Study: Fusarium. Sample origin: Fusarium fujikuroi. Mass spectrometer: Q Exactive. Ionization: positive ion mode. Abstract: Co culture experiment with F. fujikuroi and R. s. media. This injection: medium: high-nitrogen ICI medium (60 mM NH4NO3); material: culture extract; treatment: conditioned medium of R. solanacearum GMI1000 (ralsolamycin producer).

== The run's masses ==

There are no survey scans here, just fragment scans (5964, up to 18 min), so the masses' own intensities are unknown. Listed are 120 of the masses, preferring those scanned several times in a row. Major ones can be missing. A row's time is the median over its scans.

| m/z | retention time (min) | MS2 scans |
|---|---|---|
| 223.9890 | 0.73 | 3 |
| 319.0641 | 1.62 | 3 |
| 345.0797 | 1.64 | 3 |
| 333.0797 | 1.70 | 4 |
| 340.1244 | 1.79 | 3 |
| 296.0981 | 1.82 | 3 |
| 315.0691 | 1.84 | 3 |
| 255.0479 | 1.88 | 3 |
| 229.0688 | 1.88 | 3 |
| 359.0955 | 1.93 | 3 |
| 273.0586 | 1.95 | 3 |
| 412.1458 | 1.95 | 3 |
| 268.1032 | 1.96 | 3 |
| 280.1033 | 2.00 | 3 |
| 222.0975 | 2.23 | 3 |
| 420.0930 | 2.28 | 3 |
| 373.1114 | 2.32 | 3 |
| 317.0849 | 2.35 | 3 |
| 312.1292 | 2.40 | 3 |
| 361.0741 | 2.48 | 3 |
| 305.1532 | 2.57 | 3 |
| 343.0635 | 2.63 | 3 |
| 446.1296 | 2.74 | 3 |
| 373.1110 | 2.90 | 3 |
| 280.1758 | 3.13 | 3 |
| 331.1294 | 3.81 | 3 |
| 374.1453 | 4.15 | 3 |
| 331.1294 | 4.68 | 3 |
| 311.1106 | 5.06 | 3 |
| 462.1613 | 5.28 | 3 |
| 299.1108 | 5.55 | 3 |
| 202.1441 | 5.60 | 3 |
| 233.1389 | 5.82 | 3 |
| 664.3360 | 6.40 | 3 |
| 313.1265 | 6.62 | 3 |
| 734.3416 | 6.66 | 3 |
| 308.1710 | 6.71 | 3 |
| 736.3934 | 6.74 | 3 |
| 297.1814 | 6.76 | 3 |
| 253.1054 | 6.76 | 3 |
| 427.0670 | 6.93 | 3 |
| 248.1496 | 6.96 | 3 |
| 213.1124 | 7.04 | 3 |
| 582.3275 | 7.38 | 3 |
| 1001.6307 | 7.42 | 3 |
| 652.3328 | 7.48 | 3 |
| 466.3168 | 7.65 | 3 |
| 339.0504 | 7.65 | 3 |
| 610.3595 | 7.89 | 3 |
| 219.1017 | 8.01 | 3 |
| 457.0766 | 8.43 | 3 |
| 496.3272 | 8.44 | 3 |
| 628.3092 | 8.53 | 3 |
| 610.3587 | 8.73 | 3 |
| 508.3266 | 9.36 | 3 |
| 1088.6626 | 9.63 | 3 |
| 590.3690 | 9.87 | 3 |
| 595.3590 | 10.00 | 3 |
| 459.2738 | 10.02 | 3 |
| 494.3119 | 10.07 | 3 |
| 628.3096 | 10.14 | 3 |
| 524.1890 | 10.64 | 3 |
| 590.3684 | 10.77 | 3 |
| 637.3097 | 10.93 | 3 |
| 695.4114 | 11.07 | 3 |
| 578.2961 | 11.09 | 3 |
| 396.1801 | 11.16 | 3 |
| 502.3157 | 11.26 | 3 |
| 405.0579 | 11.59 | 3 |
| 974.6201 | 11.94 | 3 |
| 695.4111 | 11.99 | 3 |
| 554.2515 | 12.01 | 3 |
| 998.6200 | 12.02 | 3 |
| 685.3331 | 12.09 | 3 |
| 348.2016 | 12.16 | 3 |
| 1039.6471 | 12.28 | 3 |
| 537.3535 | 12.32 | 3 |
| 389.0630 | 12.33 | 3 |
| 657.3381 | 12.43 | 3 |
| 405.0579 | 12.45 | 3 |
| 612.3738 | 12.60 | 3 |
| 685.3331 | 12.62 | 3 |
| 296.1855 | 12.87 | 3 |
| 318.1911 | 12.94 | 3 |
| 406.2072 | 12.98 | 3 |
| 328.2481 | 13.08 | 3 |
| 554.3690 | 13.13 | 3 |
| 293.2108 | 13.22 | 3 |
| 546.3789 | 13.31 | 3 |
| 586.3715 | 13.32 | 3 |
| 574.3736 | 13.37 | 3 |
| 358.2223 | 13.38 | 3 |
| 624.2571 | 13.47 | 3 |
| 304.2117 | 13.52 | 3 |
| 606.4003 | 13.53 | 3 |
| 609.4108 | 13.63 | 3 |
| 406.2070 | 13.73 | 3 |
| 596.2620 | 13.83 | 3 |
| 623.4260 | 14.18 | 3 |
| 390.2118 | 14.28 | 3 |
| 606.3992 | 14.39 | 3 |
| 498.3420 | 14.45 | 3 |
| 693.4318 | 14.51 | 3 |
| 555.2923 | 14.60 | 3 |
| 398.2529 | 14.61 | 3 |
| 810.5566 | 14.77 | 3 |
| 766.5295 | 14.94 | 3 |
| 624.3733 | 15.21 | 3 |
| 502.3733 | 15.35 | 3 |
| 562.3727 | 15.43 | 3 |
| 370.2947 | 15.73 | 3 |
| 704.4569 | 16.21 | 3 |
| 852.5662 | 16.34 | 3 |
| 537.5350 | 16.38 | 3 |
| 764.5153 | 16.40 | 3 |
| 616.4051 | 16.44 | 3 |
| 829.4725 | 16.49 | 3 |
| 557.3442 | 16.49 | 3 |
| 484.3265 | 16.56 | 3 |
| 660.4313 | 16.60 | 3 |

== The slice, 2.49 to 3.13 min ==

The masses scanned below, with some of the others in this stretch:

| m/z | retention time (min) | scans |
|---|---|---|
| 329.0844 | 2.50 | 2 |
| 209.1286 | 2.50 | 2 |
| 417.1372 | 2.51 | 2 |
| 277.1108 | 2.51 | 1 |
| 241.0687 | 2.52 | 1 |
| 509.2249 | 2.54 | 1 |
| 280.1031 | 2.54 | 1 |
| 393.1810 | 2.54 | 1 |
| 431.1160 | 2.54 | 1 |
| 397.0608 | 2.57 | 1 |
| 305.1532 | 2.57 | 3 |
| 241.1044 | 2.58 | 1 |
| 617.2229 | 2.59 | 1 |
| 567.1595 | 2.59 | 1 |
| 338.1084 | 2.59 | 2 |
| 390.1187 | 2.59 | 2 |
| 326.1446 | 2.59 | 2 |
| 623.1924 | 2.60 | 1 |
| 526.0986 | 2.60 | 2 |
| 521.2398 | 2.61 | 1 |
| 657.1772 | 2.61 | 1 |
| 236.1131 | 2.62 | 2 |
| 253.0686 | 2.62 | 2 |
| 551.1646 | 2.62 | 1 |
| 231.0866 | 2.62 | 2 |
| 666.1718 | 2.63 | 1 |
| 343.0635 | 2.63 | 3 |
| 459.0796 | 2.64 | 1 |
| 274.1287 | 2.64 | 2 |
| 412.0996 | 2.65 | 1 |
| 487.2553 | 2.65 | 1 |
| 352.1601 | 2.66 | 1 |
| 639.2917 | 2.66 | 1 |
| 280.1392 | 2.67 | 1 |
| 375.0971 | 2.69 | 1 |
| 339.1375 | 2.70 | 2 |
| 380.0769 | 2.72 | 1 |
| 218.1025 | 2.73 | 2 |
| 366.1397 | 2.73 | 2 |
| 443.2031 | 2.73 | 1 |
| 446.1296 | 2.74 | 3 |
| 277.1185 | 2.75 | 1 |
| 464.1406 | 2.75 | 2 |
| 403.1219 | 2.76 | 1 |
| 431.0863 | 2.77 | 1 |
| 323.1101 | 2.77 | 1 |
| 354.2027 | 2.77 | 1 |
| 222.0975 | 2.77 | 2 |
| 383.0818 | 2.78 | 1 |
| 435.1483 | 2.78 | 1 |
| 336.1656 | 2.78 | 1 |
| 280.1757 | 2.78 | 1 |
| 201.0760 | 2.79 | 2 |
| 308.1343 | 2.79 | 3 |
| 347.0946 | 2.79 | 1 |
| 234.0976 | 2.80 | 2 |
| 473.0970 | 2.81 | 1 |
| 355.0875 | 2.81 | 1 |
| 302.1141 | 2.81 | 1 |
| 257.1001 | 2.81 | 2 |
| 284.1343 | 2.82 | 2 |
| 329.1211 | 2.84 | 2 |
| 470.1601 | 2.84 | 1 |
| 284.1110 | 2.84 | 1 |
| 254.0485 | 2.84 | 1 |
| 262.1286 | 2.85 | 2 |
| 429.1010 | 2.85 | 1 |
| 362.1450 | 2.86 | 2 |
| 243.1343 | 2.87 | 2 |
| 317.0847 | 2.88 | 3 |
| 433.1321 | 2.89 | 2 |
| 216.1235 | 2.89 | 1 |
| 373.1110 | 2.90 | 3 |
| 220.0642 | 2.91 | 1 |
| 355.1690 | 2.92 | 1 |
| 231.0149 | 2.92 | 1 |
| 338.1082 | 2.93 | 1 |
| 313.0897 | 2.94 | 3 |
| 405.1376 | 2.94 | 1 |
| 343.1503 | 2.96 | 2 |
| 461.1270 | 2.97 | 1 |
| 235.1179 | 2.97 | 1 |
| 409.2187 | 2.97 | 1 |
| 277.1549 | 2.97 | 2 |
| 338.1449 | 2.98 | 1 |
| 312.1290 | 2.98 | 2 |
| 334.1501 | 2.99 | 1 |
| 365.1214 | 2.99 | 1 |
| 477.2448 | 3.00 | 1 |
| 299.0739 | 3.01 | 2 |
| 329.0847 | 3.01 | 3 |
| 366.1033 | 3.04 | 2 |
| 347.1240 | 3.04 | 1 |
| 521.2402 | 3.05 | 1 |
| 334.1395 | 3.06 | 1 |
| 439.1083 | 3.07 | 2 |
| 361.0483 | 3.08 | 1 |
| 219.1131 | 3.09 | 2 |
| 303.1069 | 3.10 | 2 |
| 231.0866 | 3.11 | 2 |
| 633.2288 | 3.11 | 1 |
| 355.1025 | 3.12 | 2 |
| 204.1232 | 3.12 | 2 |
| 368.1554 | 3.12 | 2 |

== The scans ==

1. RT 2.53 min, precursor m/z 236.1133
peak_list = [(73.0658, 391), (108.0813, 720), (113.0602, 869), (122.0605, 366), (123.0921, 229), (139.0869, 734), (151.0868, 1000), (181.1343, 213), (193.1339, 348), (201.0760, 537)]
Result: Ion formula C9H18NO6+; adduct and structure open. Confidence 0.99.
Fragment ions:
73.0658: C4H9O+ loss of C5H9NO5
113.0602: C6H9O2+ loss of C3H9NO4
201.0760: C9H13O5+ loss of H2O + NH3

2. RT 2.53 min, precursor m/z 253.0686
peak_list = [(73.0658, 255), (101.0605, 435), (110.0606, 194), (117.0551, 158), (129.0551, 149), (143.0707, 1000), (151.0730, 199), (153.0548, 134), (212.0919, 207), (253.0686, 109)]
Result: Best ion formula, uncertain: C10H14NaO6+. Another ion of the same compound would help confirm this. Confidence 0.85.
Fragment ions:
73.0658: C4H9O+ loss of C6H5NaO5
101.0605: C5H9O2+ loss of C5H5NaO4
117.0551: C5H9O3+ loss of C5H5NaO3
129.0551: C6H9O3+ loss of C4H5NaO3
151.0730: C7H12NaO2+ loss of C3H2O4
153.0548: C8H9O3+ loss of C2H5NaO3
253.0686: C10H14NaO6+ (precursor)

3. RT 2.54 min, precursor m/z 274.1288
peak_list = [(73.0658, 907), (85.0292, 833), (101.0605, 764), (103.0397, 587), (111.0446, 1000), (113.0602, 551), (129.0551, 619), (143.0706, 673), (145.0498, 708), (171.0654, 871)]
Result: Best ion formula, uncertain: C12H20NO6+. Another ion of the same compound would help confirm this. Confidence 0.70.
Fragment ions:
73.0658: C4H9O+
85.0292: C4H5O2+ loss of C8H15NO4
101.0605: C5H9O2+ loss of C7H11NO4
103.0397: C4H7O3+ loss of C8H13NO3
111.0446: C6H7O2+ loss of C6H13NO4
113.0602: C6H9O2+ loss of C6H11NO4
129.0551: C6H9O3+ loss of C6H11NO3
145.0498: C6H9O4+ loss of C6H11NO2
171.0654: C8H11O4+ loss of C4H9NO2

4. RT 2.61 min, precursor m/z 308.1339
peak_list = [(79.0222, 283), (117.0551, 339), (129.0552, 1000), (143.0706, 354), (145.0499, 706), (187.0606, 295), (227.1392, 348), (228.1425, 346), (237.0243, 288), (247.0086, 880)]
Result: Likely formula C12H18O8 ([M+NH4]+, ion C12H22NO8+). Confidence 0.96.
Fragment ions:
117.0551: C5H9O3+ loss of C7H13NO5
129.0552: C6H9O3+ loss of C6H13NO5
145.0499: C6H9O4+ loss of C6H13NO4
187.0606: C8H11O5+ loss of C4H11NO3

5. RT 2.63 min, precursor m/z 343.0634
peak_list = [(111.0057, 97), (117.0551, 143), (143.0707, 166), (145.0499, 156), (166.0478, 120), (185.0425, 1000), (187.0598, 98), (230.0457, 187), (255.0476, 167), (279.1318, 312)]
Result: Likely formula C12H16O10 ([M+Na]+, ion C12H16NaO10+). Confidence 0.74.
Fragment ions:
111.0057: C3H4NaO3+
117.0551: C5H9O3+
145.0499: C6H9O4+ loss of C6H7NaO6
185.0425: C6H10NaO5+ loss of C6H6O5
187.0598: C8H11O5+ loss of C4H5NaO5
255.0476: C9H12NaO7+ loss of C3H4O3

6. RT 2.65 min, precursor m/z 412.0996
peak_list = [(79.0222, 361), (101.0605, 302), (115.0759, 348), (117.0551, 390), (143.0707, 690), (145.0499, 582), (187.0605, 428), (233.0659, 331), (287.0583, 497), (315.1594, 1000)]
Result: Ranked ion formulas (unconfirmed): C17H22N3O5S2+ 0.55. Top candidate: [M+H]+ of C17H21N3O5S2. Under C17H22N3O5S2+: fragments: 187.0605 C8H11O5+, 145.0499 C6H9O4+, 117.0551 C5H9O3+, 115.0759 C6H11O2+, 101.0605 C5H9O2+, 79.0222 C2H7OS+.

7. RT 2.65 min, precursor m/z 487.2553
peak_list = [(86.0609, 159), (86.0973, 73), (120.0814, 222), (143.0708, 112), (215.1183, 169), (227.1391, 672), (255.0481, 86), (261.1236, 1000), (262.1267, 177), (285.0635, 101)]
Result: Likely formula C25H34N4O6 ([M+H]+, ion C25H35N4O6+). Confidence 0.90.
Candidates for C25H34N4O6 [M+H]+, with the chance of each:
Cereusitin A, CC(C)CC1NC(=O)C2CC(O)CN2C(=O)C(Cc2ccccc2)NC(=O)C2CC(O)CN2C1=O 0.49
other 0.51
Fragment ions:
86.0609: C4H8NO+
86.0973: C5H12N+
120.0814: C8H10N+
215.1183: C13H15N2O+
227.1391: C11H19N2O3+
261.1236: C14H17N2O3+
285.0635: C13H9N4O4+

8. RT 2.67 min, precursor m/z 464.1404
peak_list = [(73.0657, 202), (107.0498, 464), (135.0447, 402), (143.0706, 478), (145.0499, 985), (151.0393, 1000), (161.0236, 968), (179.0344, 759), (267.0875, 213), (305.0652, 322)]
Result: Small ions: 107.0498 C7H7O+, 73.0657 C4H9O+.

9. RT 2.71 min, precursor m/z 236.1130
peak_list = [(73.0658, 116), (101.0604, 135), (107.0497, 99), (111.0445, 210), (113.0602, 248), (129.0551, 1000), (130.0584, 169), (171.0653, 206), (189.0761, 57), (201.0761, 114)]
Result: Likely formula C9H14O6 ([M+NH4]+, ion C9H18NO6+). Confidence 0.94.
Fragment ions:
73.0658: C4H9O+ loss of C5H9NO5
101.0604: C5H9O2+ loss of C4H9NO4
107.0497: C7H7O+
111.0445: C6H7O2+
113.0602: C6H9O2+ loss of C3H9NO4
129.0551: C6H9O3+ loss of C3H9NO3
171.0653: C8H11O4+
189.0761: C8H13O5+ loss of CH5NO
201.0761: C9H13O5+ loss of H2O + NH3

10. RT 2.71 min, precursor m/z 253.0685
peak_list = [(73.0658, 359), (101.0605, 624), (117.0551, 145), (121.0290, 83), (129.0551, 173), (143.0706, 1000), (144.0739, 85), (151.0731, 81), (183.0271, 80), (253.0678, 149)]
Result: Best ion formula, uncertain: C10H14NaO6+. Another ion of the same compound would help confirm this. Confidence 0.86.
Fragment ions:
73.0658: C4H9O+ loss of C6H5NaO5
101.0605: C5H9O2+ loss of C5H5NaO4
117.0551: C5H9O3+ loss of C5H5NaO3
121.0290: C7H5O2+
129.0551: C6H9O3+ loss of C4H5NaO3
151.0731: C7H12NaO2+ loss of C3H2O4
183.0271: C6H8NaO5+ loss of C4H6O
253.0678: C10H14NaO6+ (precursor)

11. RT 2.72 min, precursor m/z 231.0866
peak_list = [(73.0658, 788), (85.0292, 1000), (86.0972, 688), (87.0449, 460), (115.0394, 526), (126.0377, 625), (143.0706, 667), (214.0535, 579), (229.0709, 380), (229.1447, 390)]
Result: Precursor loses C6H10O4 to 85.0292. Small ions: 115.0394 C5H7O3+, 87.0449 C4H7O2+, 85.0292 C4H5O2+.

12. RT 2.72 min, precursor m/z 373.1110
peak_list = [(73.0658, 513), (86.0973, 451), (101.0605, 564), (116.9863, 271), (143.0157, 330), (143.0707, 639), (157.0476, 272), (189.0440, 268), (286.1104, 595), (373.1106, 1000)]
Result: Small ions: 101.0605 C5H9O2+, 86.0973 C5H12N+.

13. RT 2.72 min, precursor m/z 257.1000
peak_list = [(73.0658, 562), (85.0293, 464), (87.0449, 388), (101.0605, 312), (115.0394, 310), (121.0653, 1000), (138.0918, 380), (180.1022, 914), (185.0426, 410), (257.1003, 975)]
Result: Small ions: 138.0918 C8H12NO+, 121.0653 C8H9O+, 115.0394 C5H7O3+, 101.0605 C5H9O2+, 87.0449 C4H7O2+, 85.0293 C4H5O2+.

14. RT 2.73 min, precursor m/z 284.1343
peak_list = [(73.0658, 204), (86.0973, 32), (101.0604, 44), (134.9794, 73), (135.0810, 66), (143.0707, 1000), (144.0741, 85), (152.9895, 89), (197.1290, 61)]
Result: Ranked ion formulas (unconfirmed): C10H22NO8+ 0.12.

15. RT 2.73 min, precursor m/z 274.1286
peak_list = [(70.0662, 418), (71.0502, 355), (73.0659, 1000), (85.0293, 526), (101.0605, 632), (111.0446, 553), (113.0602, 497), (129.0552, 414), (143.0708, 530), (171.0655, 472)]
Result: Precursor loses C8H13NO5 to 71.0502. Small ions: 129.0552 C6H9O3+, 113.0602 C6H9O2+, 111.0446 C6H7O2+, 101.0605 C5H9O2+, 85.0293 C4H5O2+.

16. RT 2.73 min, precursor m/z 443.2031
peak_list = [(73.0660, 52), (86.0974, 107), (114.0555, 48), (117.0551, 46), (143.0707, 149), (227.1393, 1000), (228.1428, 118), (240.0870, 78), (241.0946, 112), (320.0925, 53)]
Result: Small ions: 86.0974 C5H12N+.

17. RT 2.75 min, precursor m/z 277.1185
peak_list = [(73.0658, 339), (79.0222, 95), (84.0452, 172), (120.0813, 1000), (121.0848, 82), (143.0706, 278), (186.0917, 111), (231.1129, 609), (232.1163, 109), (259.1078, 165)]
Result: Likely formula C14H16N2O4 ([M+H]+, ion C14H17N2O4+). Confidence 0.97.
Candidates for C14H16N2O4 [M+H]+, with the chance of each:
3-(5-benzyl-3,6-dioxopiperazin-2-yl)propanoic acid, O=C(O)CCC1NC(=O)C(Cc2ccccc2)NC1=O 0.42
CN1C(=O)C(Cc2ccccc2)NC(=O)C1CC(=O)O 0.04
other 0.54
Fragment ions:
73.0658: C4H9O+
84.0452: C4H6NO+ loss of C10H11NO3
120.0813: C8H10N+ loss of C6H7NO4
186.0917: C12H12NO+ loss of C2H5NO3
231.1129: C13H15N2O2+ loss of CH2O2
259.1078: C14H15N2O3+ loss of H2O

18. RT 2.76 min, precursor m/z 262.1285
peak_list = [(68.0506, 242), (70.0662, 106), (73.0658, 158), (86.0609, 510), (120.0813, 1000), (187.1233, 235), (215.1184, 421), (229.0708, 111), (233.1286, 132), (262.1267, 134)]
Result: Best ion formula, uncertain: C11H20NO6+. Another ion of the same compound would help confirm this. Confidence 0.63.
Fragment ions:
68.0506: C4H6N+ loss of C7H14O6
70.0662: C4H8N+ loss of C7H12O6
73.0658: C4H9O+ loss of C7H11NO5
86.0609: C4H8NO+ loss of C7H12O5
120.0813: C8H10N+
262.1267: C11H20NO6+ (precursor)

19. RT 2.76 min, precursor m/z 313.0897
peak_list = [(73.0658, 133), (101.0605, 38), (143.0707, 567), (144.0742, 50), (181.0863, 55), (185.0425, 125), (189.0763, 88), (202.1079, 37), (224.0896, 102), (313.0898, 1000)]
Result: Ranked ion formulas (unconfirmed): C12H18NaO8+ 0.15. Small ions: 101.0605 C5H9O2+.

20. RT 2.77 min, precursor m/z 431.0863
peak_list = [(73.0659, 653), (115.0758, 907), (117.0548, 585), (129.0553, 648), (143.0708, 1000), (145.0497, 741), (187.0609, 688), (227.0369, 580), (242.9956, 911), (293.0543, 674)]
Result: Ranked ion formulas (unconfirmed): C15H19N4O9S+ 0.47. Small ions: 129.0553 C6H9O3+, 117.0548 C5H9O3+, 115.0758 C6H11O2+.

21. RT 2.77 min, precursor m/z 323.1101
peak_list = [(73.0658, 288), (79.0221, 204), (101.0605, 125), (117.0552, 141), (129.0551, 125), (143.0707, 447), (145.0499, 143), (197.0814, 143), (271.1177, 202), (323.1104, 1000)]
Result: Best ion formula, uncertain: C14H20NaO7+. Confidence 0.65.
Fragment ions:
73.0658: C4H9O+
101.0605: C5H9O2+
117.0552: C5H9O3+
129.0551: C6H9O3+ loss of C8H11NaO4
145.0499: C6H9O4+ loss of C8H11NaO3
197.0814: C10H13O4+ loss of C4H7NaO3
271.1177: C13H19O6+ loss of CHNaO
323.1104: C14H20NaO7+ (precursor)

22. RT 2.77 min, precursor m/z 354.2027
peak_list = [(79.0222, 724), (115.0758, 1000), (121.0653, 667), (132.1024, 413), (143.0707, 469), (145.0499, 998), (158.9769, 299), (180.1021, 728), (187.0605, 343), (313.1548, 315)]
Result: Small ions: 132.1024 C6H14NO2+, 121.0653 C8H9O+, 115.0758 C6H11O2+.

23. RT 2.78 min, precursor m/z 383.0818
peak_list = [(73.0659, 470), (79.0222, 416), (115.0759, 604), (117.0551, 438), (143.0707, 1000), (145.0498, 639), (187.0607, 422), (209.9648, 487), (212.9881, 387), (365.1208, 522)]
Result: Ranked ion formulas (unconfirmed): C13H19O13+ 0.78. Top candidate: [M+H]+ of C13H18O13. Under C13H19O13+: fragments: 187.0607 C8H11O5+, 145.0498 C6H9O4+, 117.0551 C5H9O3+, 115.0759 C6H11O2+, 73.0659 C4H9O+.

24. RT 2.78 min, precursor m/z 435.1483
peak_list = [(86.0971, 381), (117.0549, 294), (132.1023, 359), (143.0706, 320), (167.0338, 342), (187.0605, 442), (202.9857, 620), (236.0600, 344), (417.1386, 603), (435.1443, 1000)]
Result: Precursor loses H2O to 417.1386. Small ions: 132.1023 C6H14NO2+, 117.0549 C5H9O3+, 86.0971 C5H12N+.

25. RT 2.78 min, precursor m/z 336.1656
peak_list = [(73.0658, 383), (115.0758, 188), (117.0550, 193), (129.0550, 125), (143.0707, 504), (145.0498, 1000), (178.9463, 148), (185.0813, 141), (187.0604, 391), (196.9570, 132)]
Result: Best ion formula, uncertain: C14H26NO8+. A better scan would help confirm this. Confidence 0.65.
Fragment ions:
73.0658: C4H9O+
115.0758: C6H11O2+
117.0550: C5H9O3+
129.0550: C6H9O3+
145.0498: C6H9O4+ loss of C8H17NO4
185.0813: C9H13O4+ loss of C5H13NO4
187.0604: C8H11O5+ loss of C6H15NO3

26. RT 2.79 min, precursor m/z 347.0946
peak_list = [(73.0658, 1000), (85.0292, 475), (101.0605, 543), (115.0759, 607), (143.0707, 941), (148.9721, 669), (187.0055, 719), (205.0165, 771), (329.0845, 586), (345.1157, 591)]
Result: Precursor loses H2O to 329.0845. Small ions: 115.0759 C6H11O2+, 101.0605 C5H9O2+, 85.0292 C4H5O2+.

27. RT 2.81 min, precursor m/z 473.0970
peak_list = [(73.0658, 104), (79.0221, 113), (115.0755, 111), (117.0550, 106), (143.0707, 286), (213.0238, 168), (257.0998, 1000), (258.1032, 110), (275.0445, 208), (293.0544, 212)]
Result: Small ions: 117.0550 C5H9O3+.

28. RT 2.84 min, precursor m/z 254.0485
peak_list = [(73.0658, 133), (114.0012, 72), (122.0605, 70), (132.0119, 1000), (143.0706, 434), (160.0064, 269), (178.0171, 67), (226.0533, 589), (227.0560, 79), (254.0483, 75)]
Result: Best ion formula, uncertain: C11H12NO4S+. Confidence 0.56.
Fragment ions:
114.0012: C4H4NOS+ loss of C7H8O3
122.0605: C7H8NO+ loss of C4H4O3S
132.0119: C4H6NO2S+ loss of C7H6O2
160.0064: C5H6NO3S+ loss of C6H6O
178.0171: C5H8NO4S+ loss of C6H4
226.0533: C10H12NO3S+ loss of CO
254.0483: C11H12NO4S+ (precursor)

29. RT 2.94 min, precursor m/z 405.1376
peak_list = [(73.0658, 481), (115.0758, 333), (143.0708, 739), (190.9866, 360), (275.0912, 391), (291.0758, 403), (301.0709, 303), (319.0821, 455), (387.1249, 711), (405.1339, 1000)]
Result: Small ions: 115.0758 C6H11O2+.

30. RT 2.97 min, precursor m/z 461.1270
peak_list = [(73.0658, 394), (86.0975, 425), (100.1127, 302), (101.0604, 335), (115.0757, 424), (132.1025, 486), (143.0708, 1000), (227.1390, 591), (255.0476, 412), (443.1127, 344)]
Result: Small ions: 132.1025 C6H14NO2+, 115.0757 C6H11O2+, 101.0604 C5H9O2+, 100.1127 C6H14N+.

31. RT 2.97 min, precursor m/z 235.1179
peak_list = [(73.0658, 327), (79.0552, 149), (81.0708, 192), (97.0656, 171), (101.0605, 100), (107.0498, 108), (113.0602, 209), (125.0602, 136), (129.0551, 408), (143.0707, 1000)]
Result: Best ion formula, uncertain: C10H19O6+. Confidence 0.67.
Fragment ions:
73.0658: C4H9O+ loss of C6H10O5
79.0552: C6H7+
81.0708: C6H9+ loss of C4H10O6
97.0656: C6H9O+ loss of C4H10O5
101.0605: C5H9O2+ loss of C5H10O4
107.0498: C7H7O+
113.0602: C6H9O2+ loss of C4H10O4
125.0602: C7H9O2+
129.0551: C6H9O3+ loss of C4H10O3

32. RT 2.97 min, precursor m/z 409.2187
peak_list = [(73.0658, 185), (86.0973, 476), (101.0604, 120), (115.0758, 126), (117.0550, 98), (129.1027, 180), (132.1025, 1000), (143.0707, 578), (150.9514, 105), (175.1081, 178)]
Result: Ranked ion formulas (unconfirmed): C17H33N2O9+ 0.09. Small ions: 132.1025 C6H14NO2+, 129.1027 C6H13N2O+, 117.0550 C5H9O3+, 115.0758 C6H11O2+, 101.0604 C5H9O2+, 86.0973 C5H12N+.

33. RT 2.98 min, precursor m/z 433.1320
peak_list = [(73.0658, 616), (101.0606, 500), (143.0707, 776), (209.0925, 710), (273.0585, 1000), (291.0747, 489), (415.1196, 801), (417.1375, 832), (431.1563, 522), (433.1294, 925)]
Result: Small ions: 101.0606 C5H9O2+.

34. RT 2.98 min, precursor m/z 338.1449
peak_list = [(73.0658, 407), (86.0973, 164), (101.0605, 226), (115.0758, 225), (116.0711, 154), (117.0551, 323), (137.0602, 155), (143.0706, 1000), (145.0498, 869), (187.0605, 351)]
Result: Small ions: 117.0551 C5H9O3+, 116.0711 C5H10NO2+, 115.0758 C6H11O2+, 101.0605 C5H9O2+, 86.0973 C5H12N+.

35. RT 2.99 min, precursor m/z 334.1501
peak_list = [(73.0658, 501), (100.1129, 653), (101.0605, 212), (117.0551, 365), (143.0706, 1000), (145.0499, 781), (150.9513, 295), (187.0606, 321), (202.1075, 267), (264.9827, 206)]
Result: Small ions: 117.0551 C5H9O3+, 101.0605 C5H9O2+, 100.1129 C6H14N+.

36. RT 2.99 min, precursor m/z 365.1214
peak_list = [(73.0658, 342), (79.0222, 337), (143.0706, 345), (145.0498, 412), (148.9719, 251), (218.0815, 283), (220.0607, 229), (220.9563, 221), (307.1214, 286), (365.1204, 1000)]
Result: Best ion formula, uncertain: C16H22NaO8+. A better scan would help confirm this.

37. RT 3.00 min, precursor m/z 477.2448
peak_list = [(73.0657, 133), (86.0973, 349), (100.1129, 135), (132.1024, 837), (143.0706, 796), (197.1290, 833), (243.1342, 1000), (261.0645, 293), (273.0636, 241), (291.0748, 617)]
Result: Small ions: 132.1024 C6H14NO2+, 100.1129 C6H14N+, 86.0973 C5H12N+, 73.0657 C4H9O+.

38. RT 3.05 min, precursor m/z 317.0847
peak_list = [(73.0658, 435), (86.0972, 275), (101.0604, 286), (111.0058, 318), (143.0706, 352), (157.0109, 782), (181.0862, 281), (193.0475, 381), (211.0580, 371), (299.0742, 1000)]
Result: Small ions: 101.0604 C5H9O2+, 86.0972 C5H12N+.

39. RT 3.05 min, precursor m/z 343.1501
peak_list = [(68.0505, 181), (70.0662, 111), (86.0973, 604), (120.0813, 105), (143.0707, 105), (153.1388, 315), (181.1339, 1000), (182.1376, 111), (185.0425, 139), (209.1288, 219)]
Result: Ranked ion formulas (unconfirmed): C15H23N2O7+ 0.28. Small ions: 153.1388 C9H17N2+, 120.0813 C8H10N+, 86.0973 C5H12N+.

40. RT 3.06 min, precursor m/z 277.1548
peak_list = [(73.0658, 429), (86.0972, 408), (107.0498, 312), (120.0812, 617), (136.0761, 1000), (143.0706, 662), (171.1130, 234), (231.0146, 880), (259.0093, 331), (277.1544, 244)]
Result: Likely formula C15H20N2O3 ([M+H]+, ion C15H21N2O3+). Confidence 0.92.
Fragment ions:
73.0658: C4H9O+
86.0972: C5H12N+ loss of C10H9NO3
107.0498: C7H7O+ loss of C8H14N2O2
120.0812: C8H10N+ loss of C7H11NO3
136.0761: C8H10NO+ loss of C7H11NO2
171.1130: C8H15N2O2+ loss of C7H6O
277.1544: C15H21N2O3+ (precursor)

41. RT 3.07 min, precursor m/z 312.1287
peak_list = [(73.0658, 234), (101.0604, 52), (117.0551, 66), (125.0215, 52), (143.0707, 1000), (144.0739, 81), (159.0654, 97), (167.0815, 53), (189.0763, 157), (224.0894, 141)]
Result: Ion formula C11H22NO9+; adduct and structure open. Another ion of the same compound would help confirm this. Confidence 0.90.
Fragment ions:
73.0658: C4H9O+
101.0604: C5H9O2+
117.0551: C5H9O3+ loss of C6H13NO6
159.0654: C7H11O4+ loss of C4H11NO5
189.0763: C8H13O5+ loss of C3H9NO4

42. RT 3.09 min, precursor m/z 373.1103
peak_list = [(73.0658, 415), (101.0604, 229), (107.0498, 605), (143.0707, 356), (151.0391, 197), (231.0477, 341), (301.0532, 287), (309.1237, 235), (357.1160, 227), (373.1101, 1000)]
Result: Small ions: 107.0498 C7H7O+, 101.0604 C5H9O2+.

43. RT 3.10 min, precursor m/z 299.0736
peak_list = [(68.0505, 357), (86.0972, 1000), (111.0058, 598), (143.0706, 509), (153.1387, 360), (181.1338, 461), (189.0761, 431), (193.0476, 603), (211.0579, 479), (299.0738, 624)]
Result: Small ions: 86.0972 C5H12N+.

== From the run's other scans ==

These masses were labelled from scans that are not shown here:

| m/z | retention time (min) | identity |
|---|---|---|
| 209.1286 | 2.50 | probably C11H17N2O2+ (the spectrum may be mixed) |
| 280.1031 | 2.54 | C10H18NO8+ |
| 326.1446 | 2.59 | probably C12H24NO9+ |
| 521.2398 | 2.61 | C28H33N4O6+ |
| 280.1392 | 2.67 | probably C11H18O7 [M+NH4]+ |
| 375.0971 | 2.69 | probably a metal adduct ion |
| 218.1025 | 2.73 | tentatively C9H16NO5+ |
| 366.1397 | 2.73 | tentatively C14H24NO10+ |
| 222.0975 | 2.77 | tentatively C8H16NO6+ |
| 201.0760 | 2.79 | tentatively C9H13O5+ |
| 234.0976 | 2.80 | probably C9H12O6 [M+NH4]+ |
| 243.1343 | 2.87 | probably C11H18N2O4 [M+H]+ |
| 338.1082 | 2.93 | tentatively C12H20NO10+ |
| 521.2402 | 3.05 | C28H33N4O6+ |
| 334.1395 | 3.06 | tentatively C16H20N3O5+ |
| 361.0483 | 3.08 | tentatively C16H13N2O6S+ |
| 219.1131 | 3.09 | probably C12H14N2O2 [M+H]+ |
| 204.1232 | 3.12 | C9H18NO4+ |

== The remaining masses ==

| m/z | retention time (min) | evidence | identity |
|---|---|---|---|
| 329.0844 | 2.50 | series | likely a PEG-type polymer or detergent, in a series with steps of C2H4O |
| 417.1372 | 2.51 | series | likely a PEG-type polymer or detergent, in a series with steps of C2H4O |
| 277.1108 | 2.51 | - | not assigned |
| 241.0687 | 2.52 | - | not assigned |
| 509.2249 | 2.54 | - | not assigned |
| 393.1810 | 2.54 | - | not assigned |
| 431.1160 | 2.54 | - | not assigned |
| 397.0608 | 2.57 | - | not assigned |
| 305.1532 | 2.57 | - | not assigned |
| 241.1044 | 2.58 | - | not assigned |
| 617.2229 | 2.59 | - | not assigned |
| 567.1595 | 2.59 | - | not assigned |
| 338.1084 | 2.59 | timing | probably [M+NH4]+ of the molecule that gives 343.0635 (C12H16O10) |
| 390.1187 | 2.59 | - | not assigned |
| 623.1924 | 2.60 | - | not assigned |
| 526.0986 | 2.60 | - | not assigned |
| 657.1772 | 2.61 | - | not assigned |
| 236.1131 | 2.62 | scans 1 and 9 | probably C9H14O6 [M+NH4]+ |
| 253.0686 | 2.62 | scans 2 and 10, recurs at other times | tentatively C10H14NaO6+ (perhaps background, or a peak's tail) |
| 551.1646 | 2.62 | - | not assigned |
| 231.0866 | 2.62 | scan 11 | not assigned |
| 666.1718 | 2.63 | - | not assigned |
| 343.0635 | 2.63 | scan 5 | probably C12H16O10 [M+Na]+ |
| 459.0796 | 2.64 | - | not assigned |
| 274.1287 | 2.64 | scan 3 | tentatively C12H20NO6+ |
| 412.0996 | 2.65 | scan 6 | not assigned |
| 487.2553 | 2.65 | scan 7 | probably C25H34N4O6 [M+H]+ |
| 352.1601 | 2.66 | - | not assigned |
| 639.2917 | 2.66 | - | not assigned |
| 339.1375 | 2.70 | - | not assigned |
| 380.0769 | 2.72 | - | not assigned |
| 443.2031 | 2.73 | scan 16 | not assigned |
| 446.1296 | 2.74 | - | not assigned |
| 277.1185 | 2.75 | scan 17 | probably C14H16N2O4 [M+H]+ |
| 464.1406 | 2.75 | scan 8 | not assigned |
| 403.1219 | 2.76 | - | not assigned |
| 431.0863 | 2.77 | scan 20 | not assigned |
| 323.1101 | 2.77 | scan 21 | tentatively C14H20NaO7+ |
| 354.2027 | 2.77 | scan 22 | not assigned |
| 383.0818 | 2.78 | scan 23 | not assigned |
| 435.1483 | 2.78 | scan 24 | not assigned |
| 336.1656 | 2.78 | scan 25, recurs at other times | tentatively C14H26NO8+ (perhaps background, or a peak's tail) |
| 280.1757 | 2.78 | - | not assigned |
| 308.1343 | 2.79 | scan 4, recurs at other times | probably C12H18O8 [M+NH4]+ (perhaps background, or a peak's tail) |
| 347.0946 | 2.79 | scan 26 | not assigned |
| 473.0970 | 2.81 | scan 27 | not assigned |
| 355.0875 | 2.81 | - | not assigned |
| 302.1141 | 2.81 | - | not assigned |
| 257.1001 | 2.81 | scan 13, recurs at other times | not assigned (perhaps background, or a peak's tail) |
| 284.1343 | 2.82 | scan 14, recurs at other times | not assigned (perhaps background, or a peak's tail) |
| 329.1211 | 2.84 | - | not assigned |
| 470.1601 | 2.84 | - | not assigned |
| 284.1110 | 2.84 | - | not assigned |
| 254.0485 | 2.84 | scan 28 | tentatively C11H12NO4S+ |
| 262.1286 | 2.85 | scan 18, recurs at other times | tentatively C11H20NO6+ (perhaps background, or a peak's tail) |
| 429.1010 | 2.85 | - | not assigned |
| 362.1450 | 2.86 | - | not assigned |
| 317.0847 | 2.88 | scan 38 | not assigned |
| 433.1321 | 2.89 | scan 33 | not assigned |
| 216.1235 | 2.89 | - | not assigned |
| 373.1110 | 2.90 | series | likely a PEG-type polymer or detergent, in a series with steps of C2H4O |
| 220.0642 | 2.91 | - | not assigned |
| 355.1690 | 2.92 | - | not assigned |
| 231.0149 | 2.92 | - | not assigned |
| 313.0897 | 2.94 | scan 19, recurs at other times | not assigned (perhaps background, or a peak's tail) |
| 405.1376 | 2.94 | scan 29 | not assigned |
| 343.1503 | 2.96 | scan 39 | not assigned |
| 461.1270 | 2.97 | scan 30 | not assigned |
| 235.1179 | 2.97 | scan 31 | tentatively C10H19O6+ |
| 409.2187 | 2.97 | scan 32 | not assigned |
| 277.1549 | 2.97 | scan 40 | probably C15H20N2O3 [M+H]+ |
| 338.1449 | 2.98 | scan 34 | not assigned |
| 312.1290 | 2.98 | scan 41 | probably C11H22NO9+ |
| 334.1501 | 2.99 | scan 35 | not assigned |
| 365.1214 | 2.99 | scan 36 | tentatively C16H22NaO8+ |
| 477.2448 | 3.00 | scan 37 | not assigned |
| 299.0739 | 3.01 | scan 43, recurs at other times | not assigned (perhaps background, or a peak's tail) |
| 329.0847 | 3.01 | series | likely a PEG-type polymer or detergent, in a series with steps of C2H4O |
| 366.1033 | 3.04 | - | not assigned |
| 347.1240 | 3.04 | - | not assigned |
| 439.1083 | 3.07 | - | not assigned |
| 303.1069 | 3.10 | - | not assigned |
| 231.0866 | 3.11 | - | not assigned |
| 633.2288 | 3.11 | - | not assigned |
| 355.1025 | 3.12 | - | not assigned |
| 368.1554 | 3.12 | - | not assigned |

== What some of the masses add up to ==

- At 2.63 min, 2 masses probably come from one molecule, C12H16O10: 343.0635 [M+Na]+ and 338.1084 [M+NH4]+.